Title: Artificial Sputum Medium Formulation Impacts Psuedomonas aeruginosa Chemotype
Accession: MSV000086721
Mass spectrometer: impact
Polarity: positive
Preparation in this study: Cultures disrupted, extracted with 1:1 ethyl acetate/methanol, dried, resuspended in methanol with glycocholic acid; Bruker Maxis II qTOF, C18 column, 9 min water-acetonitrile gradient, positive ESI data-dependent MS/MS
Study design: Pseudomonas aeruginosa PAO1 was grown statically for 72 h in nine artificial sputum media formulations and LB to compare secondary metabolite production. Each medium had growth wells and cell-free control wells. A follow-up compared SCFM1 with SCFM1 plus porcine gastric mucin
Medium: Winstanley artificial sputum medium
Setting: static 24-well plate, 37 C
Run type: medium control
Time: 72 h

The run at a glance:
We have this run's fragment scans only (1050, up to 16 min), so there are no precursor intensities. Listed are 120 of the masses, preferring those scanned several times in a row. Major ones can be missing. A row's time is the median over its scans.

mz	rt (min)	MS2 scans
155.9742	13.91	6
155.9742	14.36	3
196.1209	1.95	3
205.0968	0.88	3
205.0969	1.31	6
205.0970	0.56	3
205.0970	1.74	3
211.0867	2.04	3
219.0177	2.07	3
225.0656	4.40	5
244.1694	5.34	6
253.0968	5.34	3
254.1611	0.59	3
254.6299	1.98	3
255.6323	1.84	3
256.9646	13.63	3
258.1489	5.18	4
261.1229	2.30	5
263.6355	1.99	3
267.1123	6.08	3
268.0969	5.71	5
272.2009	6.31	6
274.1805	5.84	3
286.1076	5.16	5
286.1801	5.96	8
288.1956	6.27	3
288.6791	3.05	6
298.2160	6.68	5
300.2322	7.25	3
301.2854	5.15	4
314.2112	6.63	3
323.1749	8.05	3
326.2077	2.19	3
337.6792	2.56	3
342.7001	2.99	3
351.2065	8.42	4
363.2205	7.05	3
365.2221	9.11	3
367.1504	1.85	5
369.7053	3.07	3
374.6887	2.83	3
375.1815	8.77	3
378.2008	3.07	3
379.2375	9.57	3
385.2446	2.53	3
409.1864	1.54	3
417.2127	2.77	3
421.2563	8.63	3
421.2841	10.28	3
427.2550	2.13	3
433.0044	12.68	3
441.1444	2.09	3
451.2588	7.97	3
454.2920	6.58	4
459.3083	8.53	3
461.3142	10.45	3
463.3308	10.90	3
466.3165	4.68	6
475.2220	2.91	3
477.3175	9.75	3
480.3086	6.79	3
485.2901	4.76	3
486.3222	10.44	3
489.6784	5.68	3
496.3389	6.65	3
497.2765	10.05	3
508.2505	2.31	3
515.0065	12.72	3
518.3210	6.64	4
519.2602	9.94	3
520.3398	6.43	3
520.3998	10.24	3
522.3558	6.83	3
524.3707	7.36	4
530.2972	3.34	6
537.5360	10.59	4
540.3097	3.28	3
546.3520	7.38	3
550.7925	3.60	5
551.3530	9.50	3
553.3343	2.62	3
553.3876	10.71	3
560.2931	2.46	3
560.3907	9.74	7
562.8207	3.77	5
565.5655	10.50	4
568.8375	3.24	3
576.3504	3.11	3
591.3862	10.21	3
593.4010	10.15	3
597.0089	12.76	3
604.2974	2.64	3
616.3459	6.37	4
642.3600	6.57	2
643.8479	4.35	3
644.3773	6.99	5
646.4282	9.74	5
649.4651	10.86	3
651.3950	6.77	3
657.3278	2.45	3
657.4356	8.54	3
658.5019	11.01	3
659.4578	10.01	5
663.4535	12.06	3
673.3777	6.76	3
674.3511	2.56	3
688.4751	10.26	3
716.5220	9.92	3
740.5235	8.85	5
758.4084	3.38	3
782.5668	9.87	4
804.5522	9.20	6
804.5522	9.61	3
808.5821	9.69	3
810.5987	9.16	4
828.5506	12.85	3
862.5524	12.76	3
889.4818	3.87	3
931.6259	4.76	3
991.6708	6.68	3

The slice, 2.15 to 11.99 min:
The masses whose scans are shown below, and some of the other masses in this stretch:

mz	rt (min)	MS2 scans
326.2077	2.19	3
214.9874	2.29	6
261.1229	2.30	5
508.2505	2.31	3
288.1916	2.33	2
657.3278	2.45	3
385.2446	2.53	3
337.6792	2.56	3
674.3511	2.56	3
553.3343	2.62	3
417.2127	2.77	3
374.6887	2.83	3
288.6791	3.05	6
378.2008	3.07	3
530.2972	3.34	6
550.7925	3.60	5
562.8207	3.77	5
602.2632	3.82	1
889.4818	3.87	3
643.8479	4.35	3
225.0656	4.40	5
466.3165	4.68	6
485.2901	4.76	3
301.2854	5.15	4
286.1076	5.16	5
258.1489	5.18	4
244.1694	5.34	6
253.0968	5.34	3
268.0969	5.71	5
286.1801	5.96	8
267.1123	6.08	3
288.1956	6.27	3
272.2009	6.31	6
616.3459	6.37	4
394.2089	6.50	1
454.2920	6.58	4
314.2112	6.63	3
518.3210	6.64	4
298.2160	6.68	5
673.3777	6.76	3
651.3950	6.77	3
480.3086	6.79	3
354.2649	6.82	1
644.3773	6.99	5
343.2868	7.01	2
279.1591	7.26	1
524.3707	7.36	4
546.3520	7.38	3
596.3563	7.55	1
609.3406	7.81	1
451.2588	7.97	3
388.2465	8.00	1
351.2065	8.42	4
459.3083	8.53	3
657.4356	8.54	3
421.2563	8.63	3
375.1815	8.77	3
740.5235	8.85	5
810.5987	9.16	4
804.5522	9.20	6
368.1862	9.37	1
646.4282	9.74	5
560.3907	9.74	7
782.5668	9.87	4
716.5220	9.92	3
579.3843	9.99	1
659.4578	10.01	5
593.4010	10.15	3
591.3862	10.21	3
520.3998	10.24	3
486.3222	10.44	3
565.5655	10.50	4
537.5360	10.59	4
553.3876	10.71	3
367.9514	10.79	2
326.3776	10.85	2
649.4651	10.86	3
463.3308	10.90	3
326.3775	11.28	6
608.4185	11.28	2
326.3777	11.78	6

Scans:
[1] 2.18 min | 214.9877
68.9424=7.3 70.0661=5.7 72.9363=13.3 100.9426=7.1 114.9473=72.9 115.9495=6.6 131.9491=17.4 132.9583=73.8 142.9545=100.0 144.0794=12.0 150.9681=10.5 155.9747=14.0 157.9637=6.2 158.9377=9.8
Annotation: Reads as inorganic or metal-containing ion.

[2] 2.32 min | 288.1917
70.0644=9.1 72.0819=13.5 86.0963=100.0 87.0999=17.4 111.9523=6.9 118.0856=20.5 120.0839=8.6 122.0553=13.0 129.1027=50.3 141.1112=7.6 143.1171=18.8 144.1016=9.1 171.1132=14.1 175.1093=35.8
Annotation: Tentative composition C13H26N3O4+.
Chance of each structure for C13H25N3O4 [M+H]+:
  15% Gly-Ile-Val, CCC(C)C(NC(=O)CN)C(=O)NC(C(=O)O)C(C)C
  7% Leu-Gly-Val, CC(C)CC(N)C(=O)NCC(=O)NC(C(=O)O)C(C)C
  6% Ile-Gly-Val, CCC(C)C(N)C(=O)NCC(=O)NC(C(=O)O)C(C)C
  5% Gly-Leu-Val, CC(C)CC(NC(=O)CN)C(=O)NC(C(=O)O)C(C)C
  3% Ile-Val-Gly, CCC(C)C(N)C(=O)NC(C(=O)NCC(=O)O)C(C)C
  64% something else

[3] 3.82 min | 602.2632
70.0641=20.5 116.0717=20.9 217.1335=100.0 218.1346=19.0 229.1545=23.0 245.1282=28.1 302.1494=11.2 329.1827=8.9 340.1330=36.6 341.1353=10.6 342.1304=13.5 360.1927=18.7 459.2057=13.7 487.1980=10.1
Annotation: C29H40N5O7S+; most likely C29H39N5O7S as [M+H]+. No structure assigned. This scan alone may not settle the call.
Chance of each structure for C29H39N5O7S [M+H]+:
  12% CSCCC(NC(=O)C1CCC(=O)N1)C(=O)N1CCCC1C(=O)NC(Cc1ccccc1)C(=O)N1CCCC1C(=O)O (in silico)
  88% something else

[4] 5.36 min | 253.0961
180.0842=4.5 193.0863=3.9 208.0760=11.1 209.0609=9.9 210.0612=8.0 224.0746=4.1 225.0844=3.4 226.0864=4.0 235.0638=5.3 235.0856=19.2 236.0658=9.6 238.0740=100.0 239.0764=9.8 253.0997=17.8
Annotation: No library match. Ranked ion formulas (unconfirmed): C15H13N2O2+, score 0.91. The first would be C15H12N2O2 as [M+H]+. Precursor loses H2O to 235.0856.

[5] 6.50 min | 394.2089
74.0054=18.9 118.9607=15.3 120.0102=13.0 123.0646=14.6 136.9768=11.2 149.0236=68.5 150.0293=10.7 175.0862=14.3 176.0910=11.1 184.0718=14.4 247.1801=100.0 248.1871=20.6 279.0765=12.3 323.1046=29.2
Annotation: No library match. No formula scored well.

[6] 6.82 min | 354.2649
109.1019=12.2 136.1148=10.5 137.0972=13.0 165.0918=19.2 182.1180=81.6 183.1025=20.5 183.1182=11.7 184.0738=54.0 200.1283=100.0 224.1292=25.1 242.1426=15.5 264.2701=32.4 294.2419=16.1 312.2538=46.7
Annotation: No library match. No formula scored well. Precursor loses C2H2O to 312.2538. Small ions: 109.1019 C8H13+.

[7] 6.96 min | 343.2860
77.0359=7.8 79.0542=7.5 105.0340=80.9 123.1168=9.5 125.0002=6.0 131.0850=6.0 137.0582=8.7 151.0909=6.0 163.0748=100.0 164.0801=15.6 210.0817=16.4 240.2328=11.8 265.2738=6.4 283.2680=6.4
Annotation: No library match. No formula scored well. Small ions: 131.0850 C10H11+, 123.1168 C9H15+, 79.0542 C6H7+.

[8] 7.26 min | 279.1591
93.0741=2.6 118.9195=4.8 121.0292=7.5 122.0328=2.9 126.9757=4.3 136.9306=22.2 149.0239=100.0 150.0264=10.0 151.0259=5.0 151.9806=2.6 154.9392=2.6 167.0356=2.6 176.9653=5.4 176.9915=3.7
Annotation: C16H23O4+; most likely C16H22O4 as [M+H]+. No structure assigned.
Chance of each structure for C16H22O4 [M+H]+:
  14% Diisobutyl phthalate, CC(C)COC(=O)c1ccccc1C(=O)OCC(C)C
  9% Octyl hydrogen phthalate, CCCCCCCCOC(=O)c1ccccc1C(=O)O
  7% Dibutyl phthalate, CCCCOC(=O)c1ccccc1C(=O)OCCCC
  3% Butyl isobutyl phthalate, CCCCOC(=O)c1ccccc1C(=O)OCC(C)C
  67% something else

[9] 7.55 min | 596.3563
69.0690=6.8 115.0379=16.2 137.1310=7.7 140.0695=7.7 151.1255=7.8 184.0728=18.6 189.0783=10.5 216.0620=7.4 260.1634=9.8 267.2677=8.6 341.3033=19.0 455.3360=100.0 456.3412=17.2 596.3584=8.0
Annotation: Tentative composition C28H55NO10P+. Likely class: Glycerophospholipids. This scan alone may not settle the call.

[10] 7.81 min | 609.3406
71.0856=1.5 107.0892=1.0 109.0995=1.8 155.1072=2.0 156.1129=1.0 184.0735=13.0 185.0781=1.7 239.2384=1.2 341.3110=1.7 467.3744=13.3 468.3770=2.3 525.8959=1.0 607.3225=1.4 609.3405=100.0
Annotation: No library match. No formula scored well. Small ions: 155.1072 C9H15O2+, 71.0856 C5H11+.

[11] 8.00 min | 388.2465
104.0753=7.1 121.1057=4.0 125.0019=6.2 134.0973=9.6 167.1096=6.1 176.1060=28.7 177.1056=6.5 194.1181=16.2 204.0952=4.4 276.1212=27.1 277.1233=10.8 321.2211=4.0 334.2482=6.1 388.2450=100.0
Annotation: Tentative composition C23H34NO4+. This scan alone may not settle the call.

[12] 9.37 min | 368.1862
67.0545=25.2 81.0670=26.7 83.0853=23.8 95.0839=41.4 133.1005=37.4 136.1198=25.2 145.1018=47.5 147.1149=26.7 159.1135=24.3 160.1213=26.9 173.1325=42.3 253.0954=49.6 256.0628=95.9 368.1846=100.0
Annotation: Ion formula C22H26NO4+; adduct and structure open. This scan alone may not settle the call.

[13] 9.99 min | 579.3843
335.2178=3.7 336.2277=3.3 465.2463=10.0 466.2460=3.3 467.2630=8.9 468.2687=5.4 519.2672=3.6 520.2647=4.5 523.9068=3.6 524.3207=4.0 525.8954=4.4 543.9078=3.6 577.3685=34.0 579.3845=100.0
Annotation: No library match. No formula scored well.

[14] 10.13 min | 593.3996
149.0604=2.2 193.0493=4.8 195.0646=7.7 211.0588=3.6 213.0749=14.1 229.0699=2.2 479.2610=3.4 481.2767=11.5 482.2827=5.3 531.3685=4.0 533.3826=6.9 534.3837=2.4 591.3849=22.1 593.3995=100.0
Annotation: Ion formula C32H58NaO8+; adduct and structure open. Likely class: Carboxylic acids and derivatives.

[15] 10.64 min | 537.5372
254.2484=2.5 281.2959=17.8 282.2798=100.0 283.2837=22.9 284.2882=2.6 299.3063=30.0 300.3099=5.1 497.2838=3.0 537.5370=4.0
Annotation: Tentatively N-[2-(hexadecanoylamino)ethyl]hexadecanamide, CCCCCCCCCCCCCCCC(=O)NCCNC(=O)CCCCCCCCCCCCCCC or a related isomer (C34H68N2O2, [M+H]+).

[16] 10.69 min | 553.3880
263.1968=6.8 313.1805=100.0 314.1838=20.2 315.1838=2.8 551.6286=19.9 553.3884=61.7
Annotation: Tentative composition C30H58NaO5S+.
Chance of each structure for C30H58O5S [M+Na]+:
  37% Didodecyl 3,3'-sulphinylbispropionate, CCCCCCCCCCCCOC(=O)CC[S+]([O-])CCC(=O)OCCCCCCCCCCCC
  63% something else

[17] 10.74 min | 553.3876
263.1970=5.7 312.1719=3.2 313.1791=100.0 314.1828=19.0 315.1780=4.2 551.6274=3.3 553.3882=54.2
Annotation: C30H58NaO5S+; most likely C30H58O5S as [M+Na]+. No structure assigned.
Chance of each structure for C30H58O5S [M+Na]+:
  37% Didodecyl 3,3'-sulphinylbispropionate, CCCCCCCCCCCCOC(=O)CC[S+]([O-])CCC(=O)OCCCCCCCCCCCC
  63% something else

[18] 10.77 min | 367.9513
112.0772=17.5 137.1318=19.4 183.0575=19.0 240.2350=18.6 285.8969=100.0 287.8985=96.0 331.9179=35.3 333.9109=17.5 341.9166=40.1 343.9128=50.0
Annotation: Reads as inorganic or metal-containing ion.

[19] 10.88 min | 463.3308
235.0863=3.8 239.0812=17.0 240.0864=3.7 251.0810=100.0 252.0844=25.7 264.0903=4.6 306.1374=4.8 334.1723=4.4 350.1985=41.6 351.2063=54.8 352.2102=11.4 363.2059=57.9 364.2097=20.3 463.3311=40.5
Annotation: Tentatively 1,4-bis(octylamino)anthracene-9,10-dione, CCCCCCCCNc1ccc(NCCCCCCCC)c2c1C(=O)c1ccccc1C2=O or a related isomer (C30H42N2O2, [M+H]+).
Chance of each structure for C30H42N2O2 [M+H]+:
  26% 1,4-bis(octylamino)anthracene-9,10-dione, CCCCCCCCNc1ccc(NCCCCCCCC)c2c1C(=O)c1ccccc1C2=O
  26% 1,4-bis(2-ethylhexylamino)anthracene-9,10-dione, CCCCC(CC)CNc1ccc(NCC(CC)CCCC)c2c1C(=O)c1ccccc1C2=O
  48% something else

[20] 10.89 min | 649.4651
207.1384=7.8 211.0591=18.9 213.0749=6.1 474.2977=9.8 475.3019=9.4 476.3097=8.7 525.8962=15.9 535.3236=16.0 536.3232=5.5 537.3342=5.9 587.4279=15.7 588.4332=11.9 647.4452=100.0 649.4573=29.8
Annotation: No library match. Ranked ion formulas (unconfirmed): C36H66NaO8+, score 0.12.

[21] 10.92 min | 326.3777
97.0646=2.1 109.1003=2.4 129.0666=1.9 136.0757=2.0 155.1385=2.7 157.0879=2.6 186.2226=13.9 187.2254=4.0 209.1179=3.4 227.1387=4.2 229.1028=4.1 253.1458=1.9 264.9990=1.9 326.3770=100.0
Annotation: Tentative composition C22H48N+.

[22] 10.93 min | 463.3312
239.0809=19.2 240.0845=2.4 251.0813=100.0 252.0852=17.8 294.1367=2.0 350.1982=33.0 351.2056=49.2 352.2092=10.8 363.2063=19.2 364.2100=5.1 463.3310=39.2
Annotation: Tentatively 1,4-bis(octylamino)anthracene-9,10-dione, CCCCCCCCNc1ccc(NCCCCCCCC)c2c1C(=O)c1ccccc1C2=O or a related isomer (C30H42N2O2, [M+H]+). Likely class: Anthracenes.
Chance of each structure for C30H42N2O2 [M+H]+:
  26% 1,4-bis(octylamino)anthracene-9,10-dione, CCCCCCCCNc1ccc(NCCCCCCCC)c2c1C(=O)c1ccccc1C2=O
  26% 1,4-bis(2-ethylhexylamino)anthracene-9,10-dione, CCCCC(CC)CNc1ccc(NCC(CC)CCCC)c2c1C(=O)c1ccccc1C2=O
  48% something else

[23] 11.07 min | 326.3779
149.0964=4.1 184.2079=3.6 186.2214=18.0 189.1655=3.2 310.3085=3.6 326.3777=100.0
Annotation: Tentatively Didecyl-dimethylammonium, CCCCCCCCCC[N+](C)(C)CCCCCCCCCC or a related isomer (C22H48N, [M]+).

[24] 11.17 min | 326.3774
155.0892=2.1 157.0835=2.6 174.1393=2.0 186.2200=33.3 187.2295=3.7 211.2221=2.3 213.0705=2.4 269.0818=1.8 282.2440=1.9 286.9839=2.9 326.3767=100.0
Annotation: Ion formula C22H48N+; adduct and structure open. This scan alone may not settle the call.

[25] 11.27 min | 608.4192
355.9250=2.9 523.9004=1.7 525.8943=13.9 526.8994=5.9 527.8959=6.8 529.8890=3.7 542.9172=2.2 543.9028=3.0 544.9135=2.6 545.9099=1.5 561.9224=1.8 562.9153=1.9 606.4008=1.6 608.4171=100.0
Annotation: Tentative composition C36H60NNaO3P+. This ion alone may not settle the call.

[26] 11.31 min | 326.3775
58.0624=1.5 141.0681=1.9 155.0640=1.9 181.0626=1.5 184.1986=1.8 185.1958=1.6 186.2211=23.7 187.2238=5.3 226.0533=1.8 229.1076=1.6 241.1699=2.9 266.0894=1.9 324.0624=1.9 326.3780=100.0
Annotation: Likely Didecyl-dimethylammonium, CCCCCCCCCC[N+](C)(C)CCCCCCCCCC or a close isomer (C22H48N, [M]+). Likely class: Organonitrogen compounds. This scan alone may not settle the call.
Chance of each structure for C22H48N [M]+:
  30% Didecyl-dimethylammonium, CCCCCCCCCC[N+](C)(C)CCCCCCCCCC
  70% something else

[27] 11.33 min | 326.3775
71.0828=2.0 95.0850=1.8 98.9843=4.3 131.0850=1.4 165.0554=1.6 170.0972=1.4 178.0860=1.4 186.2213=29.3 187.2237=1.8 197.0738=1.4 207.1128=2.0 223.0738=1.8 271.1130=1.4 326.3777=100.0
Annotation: Tentatively Didecyl-dimethylammonium, CCCCCCCCCC[N+](C)(C)CCCCCCCCCC or a related isomer (C22H48N, [M]+).
Chance of each structure for C22H48N [M]+:
  45% Didecyl-dimethylammonium, CCCCCCCCCC[N+](C)(C)CCCCCCCCCC
  55% something else

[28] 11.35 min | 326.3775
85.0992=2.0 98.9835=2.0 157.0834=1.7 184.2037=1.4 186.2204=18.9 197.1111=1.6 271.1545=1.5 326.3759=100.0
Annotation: Tentatively Didecyl-dimethylammonium, CCCCCCCCCC[N+](C)(C)CCCCCCCCCC or a related isomer (C22H48N, [M]+). Likely class: Organonitrogen compounds.

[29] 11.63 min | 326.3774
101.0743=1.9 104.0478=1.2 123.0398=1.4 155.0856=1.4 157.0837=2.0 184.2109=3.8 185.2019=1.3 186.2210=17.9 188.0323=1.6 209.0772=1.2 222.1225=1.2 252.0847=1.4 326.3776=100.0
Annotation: Tentatively Didecyl-dimethylammonium, CCCCCCCCCC[N+](C)(C)CCCCCCCCCC or a related isomer (C22H48N, [M]+).

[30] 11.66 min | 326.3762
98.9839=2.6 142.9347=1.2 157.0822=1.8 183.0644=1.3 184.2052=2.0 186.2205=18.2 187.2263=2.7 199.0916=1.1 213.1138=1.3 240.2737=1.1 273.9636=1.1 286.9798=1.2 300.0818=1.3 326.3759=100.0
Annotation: Tentatively Didecyl-dimethylammonium, CCCCCCCCCC[N+](C)(C)CCCCCCCCCC or a related isomer (C22H48N, [M]+).
Chance of each structure for C22H48N [M]+:
  34% Didecyl-dimethylammonium, CCCCCCCCCC[N+](C)(C)CCCCCCCCCC
  66% something else

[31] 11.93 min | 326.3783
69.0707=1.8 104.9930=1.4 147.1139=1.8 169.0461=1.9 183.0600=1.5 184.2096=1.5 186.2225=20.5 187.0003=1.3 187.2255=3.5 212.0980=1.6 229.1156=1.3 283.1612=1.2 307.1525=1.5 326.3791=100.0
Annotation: Tentative composition C22H48N+.

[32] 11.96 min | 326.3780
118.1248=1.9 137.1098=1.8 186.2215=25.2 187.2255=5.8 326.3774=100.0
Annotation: Tentatively Didecyl-dimethylammonium, CCCCCCCCCC[N+](C)(C)CCCCCCCCCC or a related isomer (C22H48N, [M]+). Likely class: Organonitrogen compounds.

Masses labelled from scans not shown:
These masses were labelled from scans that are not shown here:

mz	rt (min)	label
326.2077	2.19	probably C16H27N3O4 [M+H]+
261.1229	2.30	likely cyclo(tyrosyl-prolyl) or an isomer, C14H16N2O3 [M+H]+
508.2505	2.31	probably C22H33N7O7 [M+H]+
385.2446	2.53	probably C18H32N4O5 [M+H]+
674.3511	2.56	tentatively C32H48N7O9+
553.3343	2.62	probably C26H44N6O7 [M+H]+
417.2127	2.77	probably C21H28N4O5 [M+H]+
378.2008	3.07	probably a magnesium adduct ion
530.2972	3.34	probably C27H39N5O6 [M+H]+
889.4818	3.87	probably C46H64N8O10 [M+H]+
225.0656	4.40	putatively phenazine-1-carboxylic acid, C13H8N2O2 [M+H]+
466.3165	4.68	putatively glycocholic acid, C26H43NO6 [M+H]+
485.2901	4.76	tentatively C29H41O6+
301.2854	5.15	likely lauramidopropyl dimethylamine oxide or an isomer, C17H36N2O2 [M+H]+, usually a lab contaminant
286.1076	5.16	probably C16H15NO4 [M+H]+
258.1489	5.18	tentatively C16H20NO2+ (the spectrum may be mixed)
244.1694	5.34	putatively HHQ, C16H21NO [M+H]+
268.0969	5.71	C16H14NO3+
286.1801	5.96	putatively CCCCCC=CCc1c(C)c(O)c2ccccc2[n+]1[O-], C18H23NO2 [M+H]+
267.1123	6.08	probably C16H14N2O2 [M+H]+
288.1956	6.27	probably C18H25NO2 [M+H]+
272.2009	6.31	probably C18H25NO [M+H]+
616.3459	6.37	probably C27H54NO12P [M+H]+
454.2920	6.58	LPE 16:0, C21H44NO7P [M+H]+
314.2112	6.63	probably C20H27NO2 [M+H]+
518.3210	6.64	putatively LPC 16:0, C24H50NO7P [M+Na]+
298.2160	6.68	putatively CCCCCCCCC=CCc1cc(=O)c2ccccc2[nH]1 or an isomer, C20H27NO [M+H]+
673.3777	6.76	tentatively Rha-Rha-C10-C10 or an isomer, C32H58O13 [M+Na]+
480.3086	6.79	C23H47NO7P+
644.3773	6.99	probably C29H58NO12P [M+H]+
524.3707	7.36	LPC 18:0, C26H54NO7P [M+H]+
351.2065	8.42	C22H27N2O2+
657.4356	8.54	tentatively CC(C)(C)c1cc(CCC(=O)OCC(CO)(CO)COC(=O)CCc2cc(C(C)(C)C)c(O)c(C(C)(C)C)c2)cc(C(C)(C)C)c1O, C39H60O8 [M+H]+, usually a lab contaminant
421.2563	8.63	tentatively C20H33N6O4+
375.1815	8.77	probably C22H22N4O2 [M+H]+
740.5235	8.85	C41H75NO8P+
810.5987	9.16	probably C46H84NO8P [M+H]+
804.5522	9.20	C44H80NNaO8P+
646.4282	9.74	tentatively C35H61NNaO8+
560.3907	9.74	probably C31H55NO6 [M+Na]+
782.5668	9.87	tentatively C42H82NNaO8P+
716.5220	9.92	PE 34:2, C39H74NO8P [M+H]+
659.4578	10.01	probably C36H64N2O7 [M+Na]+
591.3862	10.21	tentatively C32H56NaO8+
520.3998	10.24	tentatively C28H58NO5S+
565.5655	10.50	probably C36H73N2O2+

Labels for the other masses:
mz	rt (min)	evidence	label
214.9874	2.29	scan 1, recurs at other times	probably an inorganic or metal-containing ion (perhaps background, or a peak's tail)
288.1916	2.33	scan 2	tentatively C13H26N3O4+
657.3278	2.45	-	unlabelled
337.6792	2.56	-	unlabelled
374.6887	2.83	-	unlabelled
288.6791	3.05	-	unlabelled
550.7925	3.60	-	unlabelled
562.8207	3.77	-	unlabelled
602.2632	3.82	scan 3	probably C29H39N5O7S [M+H]+
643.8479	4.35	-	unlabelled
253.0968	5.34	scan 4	unlabelled
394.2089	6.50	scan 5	unlabelled
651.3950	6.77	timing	probably [M+H]+ of the molecule that gives 673.3777 (tentatively Rha-Rha-C10-C10 or an isomer)
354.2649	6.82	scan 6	unlabelled
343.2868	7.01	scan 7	unlabelled
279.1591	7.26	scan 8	probably C16H22O4 [M+H]+
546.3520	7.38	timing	probably [M+Na]+ of the molecule that gives 524.3707 (LPC 18:0)
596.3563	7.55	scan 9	tentatively C28H55NO10P+
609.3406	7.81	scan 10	unlabelled
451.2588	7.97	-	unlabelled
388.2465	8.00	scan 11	tentatively C23H34NO4+
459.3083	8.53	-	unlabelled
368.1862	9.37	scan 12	probably C22H26NO4+
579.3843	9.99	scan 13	unlabelled
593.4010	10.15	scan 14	C32H58NaO8+
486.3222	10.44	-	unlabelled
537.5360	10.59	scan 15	tentatively N-[2-(hexadecanoylamino)ethyl]hexadecanamide or an isomer, C34H68N2O2 [M+H]+, usually a lab contaminant
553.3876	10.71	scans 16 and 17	probably C30H58O5S [M+Na]+
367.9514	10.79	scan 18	probably an inorganic or metal-containing ion
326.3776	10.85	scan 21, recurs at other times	tentatively C22H48N+ (perhaps background, or a peak's tail)
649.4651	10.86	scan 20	unlabelled
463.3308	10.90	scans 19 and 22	tentatively 1,4-bis(octylamino)anthracene-9,10-dione or an isomer, C30H42N2O2 [M+H]+, usually a lab contaminant
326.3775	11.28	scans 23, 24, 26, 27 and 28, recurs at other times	likely Didecyl-dimethylammonium or an isomer, C22H48N [M]+, usually a lab contaminant (perhaps background, or a peak's tail)
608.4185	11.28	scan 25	tentatively C36H60NNaO3P+
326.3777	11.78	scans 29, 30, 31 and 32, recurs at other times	tentatively Didecyl-dimethylammonium or an isomer, C22H48N [M]+, usually a lab contaminant (perhaps background, or a peak's tail)

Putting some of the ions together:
- At 6.76 min, 2 masses probably come from one molecule, tentatively Rha-Rha-C10-C10 or an isomer (C32H58O13): 673.3777 [M+Na]+ and 651.3950 [M+H]+.
- At 7.36 min, 2 masses probably come from one molecule, LPC 18:0 (C26H54NO7P): 524.3707 [M+H]+ and 546.3520 [M+Na]+.